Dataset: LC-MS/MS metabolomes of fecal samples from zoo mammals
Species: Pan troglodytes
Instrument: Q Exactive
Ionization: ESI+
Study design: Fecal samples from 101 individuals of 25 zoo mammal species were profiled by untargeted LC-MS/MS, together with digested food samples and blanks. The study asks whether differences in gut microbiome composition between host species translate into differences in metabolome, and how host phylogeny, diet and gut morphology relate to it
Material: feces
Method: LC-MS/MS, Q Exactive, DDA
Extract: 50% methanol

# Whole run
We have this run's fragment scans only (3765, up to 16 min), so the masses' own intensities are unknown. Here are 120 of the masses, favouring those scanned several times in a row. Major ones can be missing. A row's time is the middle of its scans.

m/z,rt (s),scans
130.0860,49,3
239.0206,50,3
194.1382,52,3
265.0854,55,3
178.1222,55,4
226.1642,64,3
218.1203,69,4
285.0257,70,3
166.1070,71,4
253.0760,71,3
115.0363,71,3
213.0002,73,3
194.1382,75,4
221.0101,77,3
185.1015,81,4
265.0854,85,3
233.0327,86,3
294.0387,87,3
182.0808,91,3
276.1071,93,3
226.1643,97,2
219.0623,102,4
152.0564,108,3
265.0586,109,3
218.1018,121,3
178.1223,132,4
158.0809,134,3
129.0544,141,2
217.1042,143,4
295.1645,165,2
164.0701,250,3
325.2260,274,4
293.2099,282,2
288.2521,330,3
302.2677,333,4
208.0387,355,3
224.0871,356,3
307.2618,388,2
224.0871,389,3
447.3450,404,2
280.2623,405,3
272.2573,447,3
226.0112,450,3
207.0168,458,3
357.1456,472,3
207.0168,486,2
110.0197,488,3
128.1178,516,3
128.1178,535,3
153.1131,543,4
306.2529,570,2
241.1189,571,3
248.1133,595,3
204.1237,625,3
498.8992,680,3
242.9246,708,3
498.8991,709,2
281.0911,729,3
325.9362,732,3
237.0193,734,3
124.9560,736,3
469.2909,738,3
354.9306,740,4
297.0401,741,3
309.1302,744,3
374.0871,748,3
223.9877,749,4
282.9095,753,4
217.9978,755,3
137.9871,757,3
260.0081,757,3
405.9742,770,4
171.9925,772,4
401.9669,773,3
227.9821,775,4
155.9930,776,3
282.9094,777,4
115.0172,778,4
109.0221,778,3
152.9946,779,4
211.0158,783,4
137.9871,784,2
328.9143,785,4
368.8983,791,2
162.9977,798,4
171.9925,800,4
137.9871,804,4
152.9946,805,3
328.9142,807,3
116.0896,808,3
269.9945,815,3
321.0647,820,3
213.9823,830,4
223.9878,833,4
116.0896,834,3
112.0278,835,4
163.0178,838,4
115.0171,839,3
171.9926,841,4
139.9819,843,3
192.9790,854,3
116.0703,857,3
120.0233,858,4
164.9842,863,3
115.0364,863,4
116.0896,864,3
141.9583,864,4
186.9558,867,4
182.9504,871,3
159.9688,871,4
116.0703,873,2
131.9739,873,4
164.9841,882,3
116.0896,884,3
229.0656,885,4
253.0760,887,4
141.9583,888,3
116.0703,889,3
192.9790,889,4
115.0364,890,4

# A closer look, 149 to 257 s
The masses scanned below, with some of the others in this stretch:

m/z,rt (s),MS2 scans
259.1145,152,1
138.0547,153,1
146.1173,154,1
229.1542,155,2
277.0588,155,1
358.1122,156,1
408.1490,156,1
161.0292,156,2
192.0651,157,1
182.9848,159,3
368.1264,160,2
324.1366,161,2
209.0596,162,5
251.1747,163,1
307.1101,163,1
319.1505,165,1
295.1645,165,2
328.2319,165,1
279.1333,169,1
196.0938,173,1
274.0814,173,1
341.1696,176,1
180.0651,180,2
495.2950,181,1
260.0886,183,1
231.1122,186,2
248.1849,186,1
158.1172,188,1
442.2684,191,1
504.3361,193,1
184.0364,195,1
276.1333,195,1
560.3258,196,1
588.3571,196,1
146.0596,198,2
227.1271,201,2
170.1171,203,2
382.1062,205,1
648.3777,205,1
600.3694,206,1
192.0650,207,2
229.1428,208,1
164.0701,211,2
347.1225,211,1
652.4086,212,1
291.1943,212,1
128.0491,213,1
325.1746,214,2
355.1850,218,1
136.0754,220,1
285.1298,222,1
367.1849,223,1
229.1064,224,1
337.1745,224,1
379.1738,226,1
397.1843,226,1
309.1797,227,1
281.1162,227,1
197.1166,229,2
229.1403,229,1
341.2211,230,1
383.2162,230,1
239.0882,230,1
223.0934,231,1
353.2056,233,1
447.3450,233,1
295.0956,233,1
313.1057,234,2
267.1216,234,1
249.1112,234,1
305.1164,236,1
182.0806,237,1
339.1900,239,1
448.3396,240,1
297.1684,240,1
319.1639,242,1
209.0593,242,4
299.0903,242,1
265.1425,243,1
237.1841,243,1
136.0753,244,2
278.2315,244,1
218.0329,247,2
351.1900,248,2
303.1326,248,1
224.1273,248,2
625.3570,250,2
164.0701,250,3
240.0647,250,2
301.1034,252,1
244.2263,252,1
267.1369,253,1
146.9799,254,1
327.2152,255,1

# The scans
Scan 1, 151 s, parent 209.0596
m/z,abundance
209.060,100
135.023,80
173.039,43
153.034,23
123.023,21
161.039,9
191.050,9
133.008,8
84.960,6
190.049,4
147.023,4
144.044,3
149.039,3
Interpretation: Losses from the precursor: H2O to 191.050, 2 H2O to 173.039.

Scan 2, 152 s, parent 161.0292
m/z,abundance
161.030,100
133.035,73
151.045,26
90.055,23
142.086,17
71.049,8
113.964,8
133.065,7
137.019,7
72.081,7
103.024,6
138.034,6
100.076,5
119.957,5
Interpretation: Losses from the precursor: CO to 133.035. By mass alone: 90.055 C3H8NO2+.

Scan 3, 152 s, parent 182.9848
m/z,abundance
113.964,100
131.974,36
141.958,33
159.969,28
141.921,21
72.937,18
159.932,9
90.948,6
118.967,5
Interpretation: Likely inorganic or metal-containing ion. Estimated probability 0.80.

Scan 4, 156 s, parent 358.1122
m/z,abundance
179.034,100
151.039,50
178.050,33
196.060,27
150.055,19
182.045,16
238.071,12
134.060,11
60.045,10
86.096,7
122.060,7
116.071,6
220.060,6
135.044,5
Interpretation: Composition C15H20NO9+; not identified further. Estimated probability 1.00. Likely class: Carboxylic acids and derivatives.
Peak formulas, by exact mass: 238.071 C11H12NO5+; 220.060 C11H10NO4+; 196.060 C9H10NO4+; 182.045 C8H8NO4+; 179.034 C9H7O4+; 178.050 C9H8NO3+; 151.039 C8H7O3+; 150.055 C8H8NO2+; 135.044 C8H7O2+; 134.060 C8H8NO+; 122.060 C7H8NO+; 116.071 C5H10NO2+; 86.096 C5H12N+; 60.045 C2H6NO+

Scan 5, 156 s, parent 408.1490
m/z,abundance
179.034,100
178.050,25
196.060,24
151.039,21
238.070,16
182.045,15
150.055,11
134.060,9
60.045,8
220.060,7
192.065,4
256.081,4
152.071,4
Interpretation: Composition C16H26NO11+; not identified further. Estimated probability 0.99. Likely class: Organooxygen compounds.
Peak formulas, by exact mass: 256.081 C11H14NO6+; 220.060 C11H10NO4+; 196.060 C9H10NO4+; 192.065 C10H10NO3+; 182.045 C8H8NO4+; 179.034 C9H7O4+; 178.050 C9H8NO3+; 152.071 C8H10NO2+; 151.039 C8H7O3+; 150.055 C8H8NO2+; 134.060 C8H8NO+; 60.045 C2H6NO+

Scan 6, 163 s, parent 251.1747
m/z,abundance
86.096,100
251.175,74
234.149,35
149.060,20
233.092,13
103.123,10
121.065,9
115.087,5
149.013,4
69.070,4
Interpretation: Likely formula C14H22N2O2 ([M+H]+, ion C14H23N2O2+). Estimated probability 0.95.
Peak formulas, by exact mass: 251.175 C14H23N2O2+ (precursor); 234.149 C14H20NO2+ (NH3 lost); 149.060 C9H9O2+; 121.065 C8H9O+; 115.087 C5H11N2O+; 103.123 C5H15N2+; 86.096 C5H12N+; 69.070 C5H9+
Possible structures for C14H22N2O2 [M+H]+ (probability): NCCCCCNC(=O)CCc1ccccc1O (in silico) (14%); NCCCCCNC(=O)CCc1ccc(O)cc1 (in silico) (7%); something else (79%)

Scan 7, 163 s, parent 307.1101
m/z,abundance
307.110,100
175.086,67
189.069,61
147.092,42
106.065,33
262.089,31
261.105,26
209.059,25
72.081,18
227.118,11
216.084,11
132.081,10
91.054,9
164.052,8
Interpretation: Tentative composition C15H19N2O3S+. Estimated probability 0.76.
Peak formulas, by exact mass: 307.110 C15H19N2O3S+ (precursor); 262.089 C14H16NO2S+ (CH3NO lost); 261.105 C14H17N2OS+ (CH2O2 lost); 227.118 C14H15N2O+ (CH4O2S lost); 216.084 C13H14NS+ (C2H5NO3 lost); 209.059 C14H9O2+; 189.069 C7H13N2O2S+; 175.086 C10H11N2O+; 164.052 C9H10NS+; 147.092 C9H11N2+; 132.081 C9H10N+; 106.065 C7H8N+; 91.054 C7H7+; 72.081 C4H10N+

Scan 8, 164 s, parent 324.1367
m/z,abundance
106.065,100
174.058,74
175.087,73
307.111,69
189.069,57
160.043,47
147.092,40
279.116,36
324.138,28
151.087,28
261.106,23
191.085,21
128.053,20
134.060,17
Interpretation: Likely CC1(C)SC(CNC(=O)C(N)c2ccccc2)NC1C(=O)O (C15H21N3O3S, [M+H]+). Estimated probability 0.71. Likely class: Carboxylic acids and derivatives.
Peak formulas, by exact mass: 324.138 C15H22N3O3S+ (precursor); 307.111 C15H19N2O3S+ (NH3 lost); 279.116 C14H19N2O2S+ (CH3NO lost); 261.106 C14H17N2OS+ (CH5NO2 lost); 191.085 C7H15N2O2S+ (*NCC1NC(C(=O)O)C(C)(C)S1); 189.069 C7H13N2O2S+ (*NCC1NC(C(=O)O)C(C)(C)S1); 175.087 C10H11N2O+; 174.058 C7H12NO2S+ (*CC1NC(C(=O)O)C(C)(C)S1); 160.043 C6H10NO2S+ (*C1NC(C(=O)O)C(C)(C)S1); 151.087 C8H11N2O+ (*NC(=O)C(N)c1ccccc1); 147.092 C9H11N2+; 134.060 C8H8NO+ (*C(=O)C(N)c1ccccc1); 128.053 C6H10NS+; 106.065 C7H8N+ (*C(N)c1ccccc1)
Possible structures for C15H21N3O3S [M+H]+ (probability): CC1(C)SC(CNC(=O)C(N)c2ccccc2)NC1C(=O)O (71%); something else (29%)

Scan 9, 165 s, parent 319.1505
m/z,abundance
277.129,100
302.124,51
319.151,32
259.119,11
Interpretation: Tentative composition C14H19N6O3+. Estimated probability 0.77.
Peak formulas, by exact mass: 319.151 C14H19N6O3+ (precursor); 302.124 C14H16N5O3+ (NH3 lost); 277.129 C13H17N4O3+ (CH2N2 lost); 259.119 C13H15N4O2+ (CH4N2O lost)

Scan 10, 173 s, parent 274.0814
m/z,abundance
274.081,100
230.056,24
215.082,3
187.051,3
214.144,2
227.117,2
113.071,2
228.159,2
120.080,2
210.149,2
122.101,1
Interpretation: Likely formula C13H11N3O4 ([M+H]+, ion C13H12N3O4+). Estimated probability 0.71.
Peak formulas, by exact mass: 274.081 C13H12N3O4+ (precursor); 230.056 C11H8N3O3+ (C2H4O lost); 215.082 C12H11N2O2+ (CHNO2 lost); 187.051 C10H7N2O2+ (C3H5NO2 lost)
Possible structures for C13H11N3O4 [M+H]+ (probability): Nc1c2c(nc3ccc(OCCO)cc13)C(=O)NC2=O (in silico) (11%); something else (89%)

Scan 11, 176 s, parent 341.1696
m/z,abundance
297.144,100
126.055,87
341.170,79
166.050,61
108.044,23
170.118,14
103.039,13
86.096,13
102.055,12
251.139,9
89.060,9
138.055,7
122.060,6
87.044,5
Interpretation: Composition C16H25N2O6+; not identified further. Estimated probability 0.96. Likely class: Carboxylic acids and derivatives.
Peak formulas, by exact mass: 341.170 C16H25N2O6+ (precursor); 297.144 C14H21N2O5+ (C2H4O lost); 251.139 C13H19N2O3+ (C3H6O3 lost); 170.118 C9H16NO2+; 166.050 C8H8NO3+; 138.055 C7H8NO2+; 126.055 C6H8NO2+; 122.060 C7H8NO+; 108.044 C6H6NO+; 103.039 C4H7O3+; 102.055 C4H8NO2+; 89.060 C4H9O2+; 87.044 C4H7O2+; 86.096 C5H12N+

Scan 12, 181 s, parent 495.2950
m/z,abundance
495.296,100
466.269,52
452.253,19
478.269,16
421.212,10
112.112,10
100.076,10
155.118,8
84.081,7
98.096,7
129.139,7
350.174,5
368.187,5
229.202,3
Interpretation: Likely formula C28H38N4O4 ([M+H]+, ion C28H39N4O4+). Estimated probability 0.91.
Peak formulas, by exact mass: 495.296 C28H39N4O4+ (precursor); 478.269 C28H36N3O4+ (NH3 lost); 466.269 C27H36N3O4+ (CH3N lost); 452.253 C26H34N3O4+ (C2H5N lost); 421.212 C25H29N2O4+ (C3H10N2 lost); 350.174 C22H24NO3+; 229.202 C11H25N4O+; 155.118 C8H15N2O+; 129.139 C7H17N2+; 112.112 C7H14N+; 100.076 C5H10NO+; 98.096 C6H12N+; 84.081 C5H10N+
Possible structures for C28H38N4O4 [M+H]+ (probability): O=C1CC2NCCCNCCCCN(CCCN1)C(=O)CCc1ccc(O)c(c1)Oc1ccc2cc1 (in silico) (11%); O=C1CC(c2ccc(O)cc2)NCCCNCCCCN(C(=O)C=Cc2ccc(O)cc2)CCCN1 (4%); O=C1CC2NCCCNCCCCN(CCCN1)C(=O)C(Cc1ccc(O)cc1)c1cc2ccc1O (in silico) (3%); something else (82%)

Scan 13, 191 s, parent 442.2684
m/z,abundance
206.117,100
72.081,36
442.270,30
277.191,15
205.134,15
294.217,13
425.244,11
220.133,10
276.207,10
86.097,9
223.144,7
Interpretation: Likely formula C25H35N3O4 ([M+H]+, ion C25H36N3O4+). Estimated probability 0.94. Likely class: Phenols.
Peak formulas, by exact mass: 442.270 C25H36N3O4+ (precursor); 425.244 C25H33N2O4+ (NH3 lost); 294.217 C16H28N3O2+; 277.191 C16H25N2O2+; 276.207 C16H26N3O+; 223.144 C12H19N2O2+; 220.133 C13H18NO2+; 206.117 C12H16NO2+; 205.134 C12H17N2O+; 86.097 C5H12N+; 72.081 C4H10N+
Possible structures for C25H35N3O4 [M+H]+ (probability): NCCCCN(CCCNC(=O)CCc1ccc(O)cc1)C(=O)CCc1ccc(O)cc1 (in silico) (17%); O=C(CCc1ccc(O)cc1)NCCCCNCCCNC(=O)CCc1ccc(O)cc1 (in silico) (3%); something else (80%)

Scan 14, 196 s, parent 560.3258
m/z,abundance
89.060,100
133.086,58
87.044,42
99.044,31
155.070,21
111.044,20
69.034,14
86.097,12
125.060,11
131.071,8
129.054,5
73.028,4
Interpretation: Likely formula C24H46O13 ([M+NH4]+, ion C24H50NO13+). Estimated probability 0.97.
Peak formulas, by exact mass: 155.070 C8H11O3+; 133.086 C6H13O3+; 131.071 C6H11O3+; 129.054 C6H9O3+; 125.060 C7H9O2+; 111.044 C6H7O2+; 99.044 C5H7O2+; 89.060 C4H9O2+; 87.044 C4H7O2+; 73.028 C3H5O2+; 69.034 C4H5O+

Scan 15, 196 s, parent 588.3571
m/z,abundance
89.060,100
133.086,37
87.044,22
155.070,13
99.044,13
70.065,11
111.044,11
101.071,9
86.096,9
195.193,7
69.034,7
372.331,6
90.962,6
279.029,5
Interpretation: Likely formula C26H50O13 ([M+NH4]+, ion C26H54NO13+). Estimated probability 0.81.
Peak formulas, by exact mass: 155.070 C8H11O3+; 133.086 C6H13O3+; 111.044 C6H7O2+; 99.044 C5H7O2+; 89.060 C4H9O2+; 87.044 C4H7O2+; 69.034 C4H5O+

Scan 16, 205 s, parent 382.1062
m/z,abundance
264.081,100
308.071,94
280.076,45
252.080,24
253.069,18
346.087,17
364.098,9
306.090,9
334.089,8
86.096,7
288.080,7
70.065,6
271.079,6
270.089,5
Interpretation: Formula only (level 4): ion C24H16NO4+; adduct uncertain.
Peak formulas, by exact mass: 364.098 C24H14NO3+ (H2O lost); 252.080 C19H10N+

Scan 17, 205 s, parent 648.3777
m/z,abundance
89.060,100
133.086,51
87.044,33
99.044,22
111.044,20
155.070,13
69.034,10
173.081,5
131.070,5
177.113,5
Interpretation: Likely formula C28H54O15 ([M+NH4]+, ion C28H58NO15+). Estimated probability 0.93.
Peak formulas, by exact mass: 177.113 C8H17O4+; 173.081 C8H13O4+; 155.070 C8H11O3+; 133.086 C6H13O3+; 131.070 C6H11O3+; 111.044 C6H7O2+; 99.044 C5H7O2+; 89.060 C4H9O2+; 87.044 C4H7O2+; 69.034 C4H5O+
Possible structures for C28H54O15 [M+NH4]+ (probability): OCCOCCOCCOCCOCCOCCOC1COC2C(OCCOCCOCCOCCOCCO)COC12 (in silico) (14%); something else (86%)

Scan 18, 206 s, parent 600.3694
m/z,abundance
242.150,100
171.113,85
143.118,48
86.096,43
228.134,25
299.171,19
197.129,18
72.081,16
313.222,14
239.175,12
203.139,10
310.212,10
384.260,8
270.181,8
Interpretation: Likely formula C27H49N7O8 ([M+H]+, ion C27H50N7O8+). Estimated probability 0.93.
Peak formulas, by exact mass: 310.212 C16H28N3O3+; 299.171 C13H23N4O4+; 270.181 C13H24N3O3+; 242.150 C11H20N3O3+; 239.175 C13H23N2O2+; 228.134 C10H18N3O3+; 203.139 C9H19N2O3+; 197.129 C10H17N2O2+; 171.113 C8H15N2O2+; 143.118 C7H15N2O+; 86.096 C5H12N+; 72.081 C4H10N+

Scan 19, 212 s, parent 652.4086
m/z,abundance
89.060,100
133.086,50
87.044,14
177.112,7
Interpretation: C28H58O15, [M+NH4]+: HO-PEG14-OH or an isomer (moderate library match). OCCOCCOCCOCCOCCOCCOCCOCCOCCOCCOCCOCCOCCOCCO.
Peak formulas, by exact mass: 177.112 C8H17O4+; 133.086 C6H13O3+; 89.060 C4H9O2+; 87.044 C4H7O2+

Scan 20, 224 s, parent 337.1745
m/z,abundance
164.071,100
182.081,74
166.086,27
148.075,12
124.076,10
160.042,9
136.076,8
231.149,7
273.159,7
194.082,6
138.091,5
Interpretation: Likely formula C17H24N2O5 ([M+H]+, ion C17H25N2O5+). Estimated probability 0.78.
Peak formulas, by exact mass: 273.159 C16H21N2O2+ (CH2O2 + H2O lost); 231.149 C14H19N2O+; 194.082 C10H12NO3+; 182.081 C9H12NO3+; 166.086 C9H12NO2+; 164.071 C9H10NO2+; 148.075 C9H10NO+; 138.091 C8H12NO+; 136.076 C8H10NO+; 124.076 C7H10NO+

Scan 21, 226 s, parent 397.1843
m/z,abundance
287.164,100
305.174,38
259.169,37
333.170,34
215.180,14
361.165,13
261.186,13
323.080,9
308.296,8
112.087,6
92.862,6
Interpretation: Likely formula C20H28O8 ([M+H]+, ion C20H29O8+). Estimated probability 0.92.
Peak formulas, by exact mass: 361.165 C20H25O6+ (2 H2O lost); 333.170 C19H25O5+ (CH2O2 + H2O lost); 305.174 C18H25O4+ (C2H4O4 lost); 287.164 C18H23O3+; 259.169 C17H23O2+; 215.180 C16H23+

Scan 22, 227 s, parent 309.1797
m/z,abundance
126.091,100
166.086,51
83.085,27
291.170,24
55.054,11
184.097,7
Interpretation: C16H25N2O4+ fits the precursor's mass; [M+H]+ of C16H24N2O4. Structure not assigned.
Peak formulas, by exact mass: 291.170 C16H23N2O3+ (H2O lost); 184.097 C9H14NO3+; 166.086 C9H12NO2+; 126.091 C7H12NO+; 83.085 C6H11+; 55.054 C4H7+

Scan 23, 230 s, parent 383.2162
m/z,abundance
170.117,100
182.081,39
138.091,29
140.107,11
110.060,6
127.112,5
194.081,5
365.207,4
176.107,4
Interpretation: Likely formula C19H30N2O6 ([M+H]+, ion C19H31N2O6+). Estimated probability 0.77.
Peak formulas, by exact mass: 365.207 C19H29N2O5+ (H2O lost); 194.081 C10H12NO3+; 182.081 C9H12NO3+; 176.107 C11H14NO+; 170.117 C9H16NO2+; 140.107 C8H14NO+; 138.091 C8H12NO+; 127.112 C8H15O+; 110.060 C6H8NO+

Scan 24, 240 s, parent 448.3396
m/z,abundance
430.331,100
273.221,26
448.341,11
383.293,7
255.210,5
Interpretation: Composition C27H46NO4+; not identified further. Estimated probability 1.00.
Peak formulas, by exact mass: 448.341 C27H46NO4+ (precursor); 430.331 C27H44NO3+ (H2O lost); 383.293 C26H39O2+; 273.221 C19H29O+; 255.210 C19H27+

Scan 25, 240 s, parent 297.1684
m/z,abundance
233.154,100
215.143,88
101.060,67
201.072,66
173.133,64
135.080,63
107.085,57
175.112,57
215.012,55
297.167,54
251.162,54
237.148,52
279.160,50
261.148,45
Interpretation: Composition C16H25O5+; not identified further. Estimated probability 0.99.
Peak formulas, by exact mass: 297.167 C16H25O5+ (precursor); 279.160 C16H23O4+ (H2O lost); 261.148 C16H21O3+ (2 H2O lost); 237.148 C14H21O3+ (C2H4O2 lost); 233.154 C15H21O2+ (CH2O2 + H2O lost); 215.143 C15H19O+; 175.112 C12H15O+; 173.133 C13H17+; 135.080 C9H11O+; 107.085 C8H11+; 101.060 C5H9O2+
Possible structures for C16H24O5 [M+H]+ (probability): CC1CCC2C(C)C(=O)OC3OC4(C)CCC1C32COO4 (7%); CCC1CC2CC(=O)OC3OC4(C)CCC(C1C)C23OO4 (5%); CC1CCC2C(C)C(=O)OC3OC4(C)CCCC1C32OO4 (4%); CC1CCC2C(C)(C)C(=O)OC3OC4(C)CCC1C32OO4 (3%); 3,4-dimethyl-5-carboxybutyl-2-furanpentanoic acid, Cc1c(CCCCC(=O)O)oc(CCCCC(=O)O)c1C (3%); something else (78%)

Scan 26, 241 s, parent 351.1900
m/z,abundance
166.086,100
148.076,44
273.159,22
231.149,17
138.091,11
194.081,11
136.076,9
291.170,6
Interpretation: Tentative composition C18H27N2O5+. Estimated probability 0.64.
Peak formulas, by exact mass: 291.170 C16H23N2O3+ (C2H4O2 lost); 273.159 C16H21N2O2+ (C2H6O3 lost); 231.149 C14H19N2O+; 194.081 C10H12NO3+; 166.086 C9H12NO2+; 148.076 C9H10NO+; 138.091 C8H12NO+; 136.076 C8H10NO+

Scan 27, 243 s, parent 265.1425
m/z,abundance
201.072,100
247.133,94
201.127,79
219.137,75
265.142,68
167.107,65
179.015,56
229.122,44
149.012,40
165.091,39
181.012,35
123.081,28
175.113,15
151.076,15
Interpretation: Composition C15H21O4+; not identified further. Estimated probability 1.00.
Peak formulas, by exact mass: 265.142 C15H21O4+ (precursor); 247.133 C15H19O3+ (H2O lost); 229.122 C15H17O2+ (2 H2O lost); 219.137 C14H19O2+ (CH2O2 lost); 201.127 C14H17O+ (CH2O2 + H2O lost); 175.113 C12H15O+ (C3H6O3 lost); 167.107 C10H15O2+ (C5H6O2 lost); 165.091 C10H13O2+; 151.076 C9H11O2+; 123.081 C8H11O+

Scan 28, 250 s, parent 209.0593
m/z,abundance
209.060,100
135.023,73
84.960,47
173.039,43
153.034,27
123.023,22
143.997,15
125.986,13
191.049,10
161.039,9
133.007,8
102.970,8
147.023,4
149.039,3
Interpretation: Losses from the precursor: H2O to 191.049, 2 H2O to 173.039.

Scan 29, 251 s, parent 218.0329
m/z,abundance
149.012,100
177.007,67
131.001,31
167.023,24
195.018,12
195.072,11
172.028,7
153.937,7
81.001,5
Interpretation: Likely metal adduct ion. Estimated probability 0.84.

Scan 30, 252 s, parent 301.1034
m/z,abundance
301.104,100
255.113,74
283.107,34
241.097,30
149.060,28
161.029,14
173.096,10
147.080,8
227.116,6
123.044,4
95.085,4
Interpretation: Tentative composition C15H18NaO5+. This ion alone may not settle the call. Much of the strong signal is not assigned to this ion.

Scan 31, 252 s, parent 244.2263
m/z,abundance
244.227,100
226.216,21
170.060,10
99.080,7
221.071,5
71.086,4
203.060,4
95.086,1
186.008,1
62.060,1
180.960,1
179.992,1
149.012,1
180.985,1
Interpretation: Likely formula C14H29NO2 ([M+H]+, ion C14H30NO2+). Estimated probability 0.83.
Peak formulas, by exact mass: 244.227 C14H30NO2+ (precursor); 226.216 C14H28NO+ (H2O lost); 99.080 C6H11O+; 95.086 C7H11+; 71.086 C5H11+; 62.060 C2H8NO+
Possible structures for C14H29NO2 [M+H]+ (probability): 3-hydroxy-N-octylhexanamide, CCCCCCCCNC(=O)CC(O)CCC (8%); 3-dehydrotetradecasphinganine, CCCCCCCCCCCC(=O)C(N)CO (4%); something else (88%)

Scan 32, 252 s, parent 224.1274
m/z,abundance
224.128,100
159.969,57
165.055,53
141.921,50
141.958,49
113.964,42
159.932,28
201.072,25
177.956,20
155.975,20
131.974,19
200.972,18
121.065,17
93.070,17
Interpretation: Composition C12H18NO3+; not identified further. A better scan would help confirm this. Much of the strong signal is not assigned to this ion.

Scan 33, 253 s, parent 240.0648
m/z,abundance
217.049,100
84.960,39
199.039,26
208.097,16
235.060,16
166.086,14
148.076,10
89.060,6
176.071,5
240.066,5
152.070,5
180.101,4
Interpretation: Probably not a sample metabolite as such: calcium adduct ion, CaC8H14N3O3+. Estimated probability 0.84.

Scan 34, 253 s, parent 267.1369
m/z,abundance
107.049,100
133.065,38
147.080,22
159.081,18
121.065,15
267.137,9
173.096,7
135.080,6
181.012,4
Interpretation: Composition C18H19O2+; not identified further. Estimated probability 1.00.
Peak formulas, by exact mass: 267.137 C18H19O2+ (precursor); 173.096 C12H13O+ (C6H6O lost); 159.081 C11H11O+; 147.080 C10H11O+; 135.080 C9H11O+; 133.065 C9H9O+; 121.065 C8H9O+; 107.049 C7H7O+

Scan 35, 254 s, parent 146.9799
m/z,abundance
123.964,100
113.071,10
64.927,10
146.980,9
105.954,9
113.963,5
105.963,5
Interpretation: Likely inorganic or metal-containing ion. Estimated probability 0.80.

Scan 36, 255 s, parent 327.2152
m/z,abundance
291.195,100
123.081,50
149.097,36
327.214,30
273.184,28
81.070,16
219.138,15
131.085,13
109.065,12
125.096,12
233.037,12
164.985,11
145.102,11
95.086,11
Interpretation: Likely formula C18H30O5 ([M+H]+, ion C18H31O5+). Estimated probability 0.83.
Peak formulas, by exact mass: 327.214 C18H31O5+ (precursor); 291.195 C18H27O3+ (2 H2O lost); 273.184 C18H25O2+ (3 H2O lost); 149.097 C10H13O+; 145.102 C11H13+; 131.085 C10H11+; 125.096 C8H13O+; 123.081 C8H11O+; 109.065 C7H9O+; 95.086 C7H11+; 81.070 C6H9+

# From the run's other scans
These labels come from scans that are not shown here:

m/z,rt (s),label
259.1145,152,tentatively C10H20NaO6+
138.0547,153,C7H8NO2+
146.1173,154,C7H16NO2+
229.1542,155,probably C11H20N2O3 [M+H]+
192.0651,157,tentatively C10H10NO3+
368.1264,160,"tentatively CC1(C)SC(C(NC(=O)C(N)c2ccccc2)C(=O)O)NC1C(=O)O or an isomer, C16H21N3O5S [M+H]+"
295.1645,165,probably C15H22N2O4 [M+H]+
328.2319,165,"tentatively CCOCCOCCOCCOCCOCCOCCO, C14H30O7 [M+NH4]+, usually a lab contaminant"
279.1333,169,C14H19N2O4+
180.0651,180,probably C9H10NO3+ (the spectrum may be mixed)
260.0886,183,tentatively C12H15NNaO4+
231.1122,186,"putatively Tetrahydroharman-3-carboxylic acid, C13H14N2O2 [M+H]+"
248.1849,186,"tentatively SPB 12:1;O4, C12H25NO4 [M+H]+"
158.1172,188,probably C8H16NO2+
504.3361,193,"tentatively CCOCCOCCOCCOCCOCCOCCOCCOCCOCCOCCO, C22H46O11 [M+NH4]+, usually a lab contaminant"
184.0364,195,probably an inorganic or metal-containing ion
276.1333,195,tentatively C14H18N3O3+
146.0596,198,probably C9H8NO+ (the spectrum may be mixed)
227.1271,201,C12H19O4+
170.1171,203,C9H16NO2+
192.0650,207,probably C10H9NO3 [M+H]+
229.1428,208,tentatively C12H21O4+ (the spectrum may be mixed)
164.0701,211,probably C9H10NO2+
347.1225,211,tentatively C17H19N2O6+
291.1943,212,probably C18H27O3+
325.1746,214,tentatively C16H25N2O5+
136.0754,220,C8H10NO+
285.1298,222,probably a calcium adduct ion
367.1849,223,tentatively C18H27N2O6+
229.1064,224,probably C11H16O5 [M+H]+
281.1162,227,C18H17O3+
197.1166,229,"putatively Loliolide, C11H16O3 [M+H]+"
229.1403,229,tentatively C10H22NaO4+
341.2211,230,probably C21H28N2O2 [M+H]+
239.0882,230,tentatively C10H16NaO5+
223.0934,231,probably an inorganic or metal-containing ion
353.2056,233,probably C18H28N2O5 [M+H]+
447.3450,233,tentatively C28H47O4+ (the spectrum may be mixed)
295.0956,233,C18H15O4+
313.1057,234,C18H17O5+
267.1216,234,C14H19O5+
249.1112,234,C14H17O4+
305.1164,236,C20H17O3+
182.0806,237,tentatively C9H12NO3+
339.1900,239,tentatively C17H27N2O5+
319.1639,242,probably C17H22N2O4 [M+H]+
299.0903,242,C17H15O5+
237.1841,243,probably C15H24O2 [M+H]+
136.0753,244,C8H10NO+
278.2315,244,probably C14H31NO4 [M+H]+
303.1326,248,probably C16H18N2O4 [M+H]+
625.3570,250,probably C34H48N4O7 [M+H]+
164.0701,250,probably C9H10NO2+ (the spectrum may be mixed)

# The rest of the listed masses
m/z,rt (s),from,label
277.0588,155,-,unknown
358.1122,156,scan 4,C15H20NO9+
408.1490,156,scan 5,C16H26NO11+
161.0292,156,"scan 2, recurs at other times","unknown (perhaps background, or a peak's tail)"
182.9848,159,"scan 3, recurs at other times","probably an inorganic or metal-containing ion (perhaps background, or a peak's tail)"
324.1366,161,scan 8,"likely CC1(C)SC(CNC(=O)C(N)c2ccccc2)NC1C(=O)O, C15H21N3O3S [M+H]+"
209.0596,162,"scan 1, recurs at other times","unknown (perhaps background, or a peak's tail)"
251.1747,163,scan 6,probably C14H22N2O2 [M+H]+
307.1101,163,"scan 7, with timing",probably [M+H-NH3]+ of the molecule that gives 324.1366 (likely CC1(C)SC(CNC(=O)C(N)c2ccccc2)NC1C(=O)O)
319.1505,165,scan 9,tentatively C14H19N6O3+
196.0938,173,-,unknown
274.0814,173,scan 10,probably C13H11N3O4 [M+H]+
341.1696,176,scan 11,C16H25N2O6+
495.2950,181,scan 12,probably C28H38N4O4 [M+H]+
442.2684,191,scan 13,probably C25H35N3O4 [M+H]+
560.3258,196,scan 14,probably C24H46O13 [M+NH4]+
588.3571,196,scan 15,probably C26H50O13 [M+NH4]+
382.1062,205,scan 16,C24H16NO4+
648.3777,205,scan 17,probably C28H54O15 [M+NH4]+
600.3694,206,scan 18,probably C27H49N7O8 [M+H]+
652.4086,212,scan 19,"tentatively HO-PEG14-OH or an isomer, C28H58O15 [M+NH4]+, usually a lab contaminant"
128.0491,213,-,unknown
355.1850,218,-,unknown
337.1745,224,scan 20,probably C17H24N2O5 [M+H]+
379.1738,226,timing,probably [M+H-H2O]+ of the molecule that gives 397.1843 (C20H28O8)
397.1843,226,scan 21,probably C20H28O8 [M+H]+
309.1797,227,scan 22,probably C16H24N2O4 [M+H]+
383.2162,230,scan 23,probably C19H30N2O6 [M+H]+
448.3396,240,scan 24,C27H46NO4+
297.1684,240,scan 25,C16H25O5+
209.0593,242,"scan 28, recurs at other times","unknown (perhaps background, or a peak's tail)"
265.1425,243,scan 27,C15H21O4+
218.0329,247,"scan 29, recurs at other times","probably a metal adduct ion (perhaps background, or a peak's tail)"
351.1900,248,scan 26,tentatively C18H27N2O5+
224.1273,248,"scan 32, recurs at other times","probably C12H18NO3+ (the spectrum may be mixed) (perhaps background, or a peak's tail)"
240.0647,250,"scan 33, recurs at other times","probably a calcium adduct ion (perhaps background, or a peak's tail)"
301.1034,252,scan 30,tentatively C15H18NaO5+ (the spectrum may be mixed)
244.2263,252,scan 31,probably C14H29NO2 [M+H]+
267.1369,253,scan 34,C18H19O2+
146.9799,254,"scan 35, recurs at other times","probably an inorganic or metal-containing ion (perhaps background, or a peak's tail)"
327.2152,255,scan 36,probably C18H30O5 [M+H]+

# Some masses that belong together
- At 161 s, 2 masses probably come from one molecule, likely CC1(C)SC(CNC(=O)C(N)c2ccccc2)NC1C(=O)O (C15H21N3O3S): 324.1366 [M+H]+ and 307.1101 [M+H-NH3]+.
- At 226 s, 2 masses probably come from one molecule, C20H28O8: 397.1843 [M+H]+ and 379.1738 [M+H-H2O]+.